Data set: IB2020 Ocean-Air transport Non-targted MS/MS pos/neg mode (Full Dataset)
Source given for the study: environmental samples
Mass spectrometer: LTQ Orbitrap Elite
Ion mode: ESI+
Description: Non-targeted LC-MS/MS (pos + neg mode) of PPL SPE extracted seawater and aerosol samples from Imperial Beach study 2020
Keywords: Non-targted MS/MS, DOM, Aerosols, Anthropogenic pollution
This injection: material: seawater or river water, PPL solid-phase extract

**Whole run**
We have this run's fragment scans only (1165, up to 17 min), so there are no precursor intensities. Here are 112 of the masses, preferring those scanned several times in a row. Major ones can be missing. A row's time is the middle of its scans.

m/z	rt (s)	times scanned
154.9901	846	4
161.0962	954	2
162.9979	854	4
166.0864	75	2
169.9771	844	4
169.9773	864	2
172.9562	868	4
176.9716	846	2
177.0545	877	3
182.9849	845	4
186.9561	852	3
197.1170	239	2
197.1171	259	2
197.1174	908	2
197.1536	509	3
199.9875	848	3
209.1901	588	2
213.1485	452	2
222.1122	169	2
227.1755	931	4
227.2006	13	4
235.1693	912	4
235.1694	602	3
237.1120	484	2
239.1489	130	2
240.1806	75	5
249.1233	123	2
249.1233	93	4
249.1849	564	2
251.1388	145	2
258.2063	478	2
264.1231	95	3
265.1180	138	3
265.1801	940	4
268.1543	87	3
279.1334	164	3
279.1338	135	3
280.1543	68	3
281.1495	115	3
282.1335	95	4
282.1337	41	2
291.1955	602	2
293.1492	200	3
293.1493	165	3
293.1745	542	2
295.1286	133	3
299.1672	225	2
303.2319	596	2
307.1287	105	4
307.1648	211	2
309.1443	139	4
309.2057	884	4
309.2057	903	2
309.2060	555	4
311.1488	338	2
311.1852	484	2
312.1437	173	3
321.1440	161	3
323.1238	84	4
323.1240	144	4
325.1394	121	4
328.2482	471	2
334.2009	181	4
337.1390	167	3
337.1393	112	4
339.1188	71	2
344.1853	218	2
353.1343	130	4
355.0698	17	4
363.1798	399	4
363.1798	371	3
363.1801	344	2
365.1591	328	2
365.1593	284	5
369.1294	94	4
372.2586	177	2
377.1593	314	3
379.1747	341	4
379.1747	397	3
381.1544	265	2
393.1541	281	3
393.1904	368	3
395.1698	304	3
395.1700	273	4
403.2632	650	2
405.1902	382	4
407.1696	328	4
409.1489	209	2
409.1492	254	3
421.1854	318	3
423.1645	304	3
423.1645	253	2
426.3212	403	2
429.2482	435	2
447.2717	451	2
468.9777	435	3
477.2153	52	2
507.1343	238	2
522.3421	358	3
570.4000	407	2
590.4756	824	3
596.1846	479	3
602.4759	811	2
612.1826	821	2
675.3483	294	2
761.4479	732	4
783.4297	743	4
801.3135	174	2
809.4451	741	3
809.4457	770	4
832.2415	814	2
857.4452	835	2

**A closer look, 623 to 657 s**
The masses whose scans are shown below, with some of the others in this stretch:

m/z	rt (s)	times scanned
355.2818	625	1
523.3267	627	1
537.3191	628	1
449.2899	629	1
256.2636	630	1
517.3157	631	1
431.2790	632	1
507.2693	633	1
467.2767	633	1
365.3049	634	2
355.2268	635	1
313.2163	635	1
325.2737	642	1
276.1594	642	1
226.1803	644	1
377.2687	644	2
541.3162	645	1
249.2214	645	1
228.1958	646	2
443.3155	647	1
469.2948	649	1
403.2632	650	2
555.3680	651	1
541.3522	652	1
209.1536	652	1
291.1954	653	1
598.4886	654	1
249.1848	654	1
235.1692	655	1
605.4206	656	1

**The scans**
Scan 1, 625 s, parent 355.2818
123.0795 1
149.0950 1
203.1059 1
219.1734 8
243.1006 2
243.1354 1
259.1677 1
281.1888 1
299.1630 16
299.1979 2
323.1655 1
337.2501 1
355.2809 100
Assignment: Best ion formula, uncertain: C19H40NaO4+. Another ion of the same compound would help confirm this.

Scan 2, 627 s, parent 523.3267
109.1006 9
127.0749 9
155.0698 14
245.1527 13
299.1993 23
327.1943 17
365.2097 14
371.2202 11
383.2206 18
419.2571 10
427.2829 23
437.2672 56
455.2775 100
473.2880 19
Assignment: Likely formula C29H46O8 ([M+H]+, ion C29H47O8+). Estimated probability 0.88.
Peak assignments:
m/z 473.2880 C28H41O6+
m/z 455.2775 C28H39O5+
m/z 437.2672 C28H37O4+
m/z 427.2829 C27H39O4+
m/z 419.2571 C28H35O3+
m/z 299.1993 C20H27O2+
m/z 245.1527 C16H21O2+
m/z 155.0698 C8H11O3+
m/z 127.0749 C7H11O2+
m/z 109.1006 C8H13+

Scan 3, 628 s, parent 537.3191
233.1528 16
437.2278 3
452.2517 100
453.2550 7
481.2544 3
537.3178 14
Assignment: Best ion formula, uncertain: C31H46NaO6+. Estimated probability 0.73.
Peak assignments:
m/z 537.3178 C31H46NaO6+ precursor
m/z 233.1528 C15H21O2+

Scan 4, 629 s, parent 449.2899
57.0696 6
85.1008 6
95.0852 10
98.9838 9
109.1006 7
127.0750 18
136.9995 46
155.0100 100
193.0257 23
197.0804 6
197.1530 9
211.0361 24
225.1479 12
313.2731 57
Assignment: Best ion formula, uncertain: C26H41O6+. A better scan would help confirm this. Much of the strong signal is not assigned to this ion.

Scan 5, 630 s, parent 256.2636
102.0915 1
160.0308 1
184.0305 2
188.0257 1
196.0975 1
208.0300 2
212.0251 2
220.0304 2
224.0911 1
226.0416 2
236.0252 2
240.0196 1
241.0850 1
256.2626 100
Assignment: Best ion formula, uncertain: C16H34NO+. A better scan would help confirm this.

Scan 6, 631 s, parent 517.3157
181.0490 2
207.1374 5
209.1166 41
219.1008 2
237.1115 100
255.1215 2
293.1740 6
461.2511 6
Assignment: Likely formula C30H44O7 ([M+H]+, ion C30H45O7+). Estimated probability 0.72.
Peak assignments:
m/z 461.2511 C26H37O7+ loss of C4H8
m/z 293.1740 C17H25O4+
m/z 237.1115 C13H17O4+
m/z 209.1166 C12H17O3+
m/z 207.1374 C13H19O2+

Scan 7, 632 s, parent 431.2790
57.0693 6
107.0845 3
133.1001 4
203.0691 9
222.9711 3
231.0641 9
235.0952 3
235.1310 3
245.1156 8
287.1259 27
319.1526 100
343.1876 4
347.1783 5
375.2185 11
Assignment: Likely formula C26H38O5 ([M+H]+, ion C26H39O5+). Estimated probability 0.84.
Peak assignments:
m/z 319.1526 C18H23O5+ loss of C8H16
m/z 287.1259 C17H19O4+ loss of C9H20O
m/z 245.1156 C15H17O3+ loss of C11H22O2
m/z 231.0641 C13H11O4+
m/z 203.0691 C12H11O3+
m/z 57.0693 C4H9+

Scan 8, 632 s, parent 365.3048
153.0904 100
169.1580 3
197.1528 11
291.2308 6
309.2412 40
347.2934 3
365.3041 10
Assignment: Likely formula C23H40O3 ([M+H]+, ion C23H41O3+). Estimated probability 0.75.
Peak assignments:
m/z 365.3041 C23H41O3+ precursor
m/z 309.2412 C19H33O3+ loss of C4H8
m/z 291.2308 C19H31O2+ loss of C4H10O
m/z 197.1528 C12H21O2+ loss of C11H20O
m/z 153.0904 C9H13O2+

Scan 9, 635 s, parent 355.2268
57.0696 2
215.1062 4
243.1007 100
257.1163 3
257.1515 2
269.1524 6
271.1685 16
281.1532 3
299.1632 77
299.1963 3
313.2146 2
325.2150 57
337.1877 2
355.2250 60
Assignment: Ion formula C23H31O3+; adduct and structure open. Estimated probability 0.99.
Peak assignments:
m/z 355.2250 C23H31O3+ precursor
m/z 325.2150 C22H29O2+ loss of CH2O
m/z 299.1632 C19H23O3+ loss of C4H8
m/z 271.1685 C18H23O2+ loss of C5H8O
m/z 269.1524 C18H21O2+ loss of C5H10O
m/z 243.1007 C15H15O3+ loss of C8H16

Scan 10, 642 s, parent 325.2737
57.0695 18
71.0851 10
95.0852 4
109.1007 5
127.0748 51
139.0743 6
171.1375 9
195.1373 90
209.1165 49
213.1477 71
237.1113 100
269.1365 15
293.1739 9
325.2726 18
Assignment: Likely formula C20H36O3 ([M+H]+, ion C20H37O3+). Estimated probability 0.82.
Peak assignments:
m/z 325.2726 C20H37O3+ precursor
m/z 213.1477 C12H21O3+ loss of C8H16
m/z 195.1373 C12H19O2+ loss of C8H18O
m/z 171.1375 C10H19O2+ loss of C10H18O
m/z 139.0743 C8H11O2+ loss of C12H26O
m/z 127.0748 C7H11O2+ loss of C13H26O
m/z 109.1007 C8H13+
m/z 95.0852 C7H11+
m/z 71.0851 C5H11+
m/z 57.0695 C4H9+

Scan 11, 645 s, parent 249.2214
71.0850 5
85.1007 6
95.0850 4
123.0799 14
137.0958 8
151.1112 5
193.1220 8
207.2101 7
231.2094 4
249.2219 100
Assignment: Ion formula C17H29O+; adduct and structure open. Estimated probability 0.98.
Peak assignments:
m/z 249.2219 C17H29O+ precursor
m/z 231.2094 C17H27+ loss of H2O
m/z 207.2101 C15H27+ loss of C2H2O
m/z 151.1112 C10H15O+ loss of C7H14
m/z 137.0958 C9H13O+ loss of C8H16
m/z 123.0799 C8H11O+ loss of C9H18
m/z 95.0850 C7H11+ loss of C10H18O
m/z 85.1007 C6H13+ loss of C11H16O
m/z 71.0850 C5H11+ loss of C12H18O

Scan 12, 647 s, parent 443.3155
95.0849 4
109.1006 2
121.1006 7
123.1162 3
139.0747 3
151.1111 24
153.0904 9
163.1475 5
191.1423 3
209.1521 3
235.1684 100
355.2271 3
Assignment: Ion formula C28H43O4+; adduct and structure open. Estimated probability 0.95.
Peak assignments:
m/z 235.1684 C15H23O2+
m/z 163.1475 C12H19+
m/z 153.0904 C9H13O2+
m/z 151.1111 C10H15O+
m/z 121.1006 C9H13+

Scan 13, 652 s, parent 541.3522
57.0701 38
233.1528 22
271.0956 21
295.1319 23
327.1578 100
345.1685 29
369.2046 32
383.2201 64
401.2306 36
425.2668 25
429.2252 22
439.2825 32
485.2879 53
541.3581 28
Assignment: Likely formula C33H48O6 ([M+H]+, ion C33H49O6+). Estimated probability 0.95.
Peak assignments:
m/z 485.2879 C29H41O6+ loss of C4H8
m/z 439.2825 C28H39O4+ loss of C5H10O2
m/z 429.2252 C25H33O6+ loss of C8H16
m/z 425.2668 C27H37O4+ loss of C6H12O2
m/z 401.2306 C24H33O5+ loss of C9H16O
m/z 383.2201 C24H31O4+ loss of C9H18O2
m/z 369.2046 C23H29O4+ loss of C10H20O2
m/z 345.1685 C20H25O5+ loss of C13H24O
m/z 327.1578 C20H23O4+
m/z 295.1319 C19H19O3+
m/z 271.0956 C16H15O4+
m/z 233.1528 C15H21O2+
m/z 57.0701 C4H9+

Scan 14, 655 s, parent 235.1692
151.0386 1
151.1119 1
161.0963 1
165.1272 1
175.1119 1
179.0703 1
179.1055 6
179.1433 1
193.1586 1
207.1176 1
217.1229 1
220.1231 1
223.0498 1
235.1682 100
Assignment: Likely formula C15H22O2 ([M+H]+, ion C15H23O2+). Estimated probability 0.72.
Candidates for C15H22O2 [M+H]+, with the chance of each:
0.07 Petasol, C=C(C)C1CC2(C)C(=CC1=O)CCC(O)C2C
0.03 3,5-ditert-butyl-2-methylcyclohexa-2,5-diene-1,4-dione, CC1=C(C(C)(C)C)C(=O)C(C(C)(C)C)=CC1=O
0.90 other
Peak assignments:
m/z 235.1682 C15H23O2+ precursor
m/z 193.1586 C13H21O+ loss of C2H2O
m/z 179.1433 C12H19O+ loss of C3H4O
m/z 179.1055 C11H15O2+ loss of C4H8
m/z 175.1119 C12H15O+ loss of C3H8O
m/z 165.1272 C11H17O+ loss of C4H6O
m/z 161.0963 C11H13O+ loss of C4H10O
m/z 151.1119 C10H15O+ loss of C5H8O

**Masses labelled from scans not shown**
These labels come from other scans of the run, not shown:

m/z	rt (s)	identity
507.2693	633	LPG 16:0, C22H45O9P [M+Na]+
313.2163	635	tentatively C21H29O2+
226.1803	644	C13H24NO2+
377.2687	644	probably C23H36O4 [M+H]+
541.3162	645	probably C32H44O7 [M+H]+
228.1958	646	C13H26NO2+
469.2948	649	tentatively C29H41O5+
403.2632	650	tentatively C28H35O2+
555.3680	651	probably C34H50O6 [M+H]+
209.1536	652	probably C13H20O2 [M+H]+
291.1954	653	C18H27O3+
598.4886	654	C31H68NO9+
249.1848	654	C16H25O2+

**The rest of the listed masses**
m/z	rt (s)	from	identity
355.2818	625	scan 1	tentatively C19H40NaO4+
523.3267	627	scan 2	probably C29H46O8 [M+H]+
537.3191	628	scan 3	tentatively C31H46NaO6+
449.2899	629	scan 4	tentatively C26H41O6+ (the spectrum may be mixed)
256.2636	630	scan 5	tentatively C16H34NO+
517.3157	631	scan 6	probably C30H44O7 [M+H]+
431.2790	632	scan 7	probably C26H38O5 [M+H]+
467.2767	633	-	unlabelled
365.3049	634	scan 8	probably C23H40O3 [M+H]+
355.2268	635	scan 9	C23H31O3+
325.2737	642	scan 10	probably C20H36O3 [M+H]+
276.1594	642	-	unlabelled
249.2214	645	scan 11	C17H29O+
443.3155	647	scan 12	C28H43O4+
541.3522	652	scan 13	probably C33H48O6 [M+H]+
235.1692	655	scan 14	probably C15H22O2 [M+H]+
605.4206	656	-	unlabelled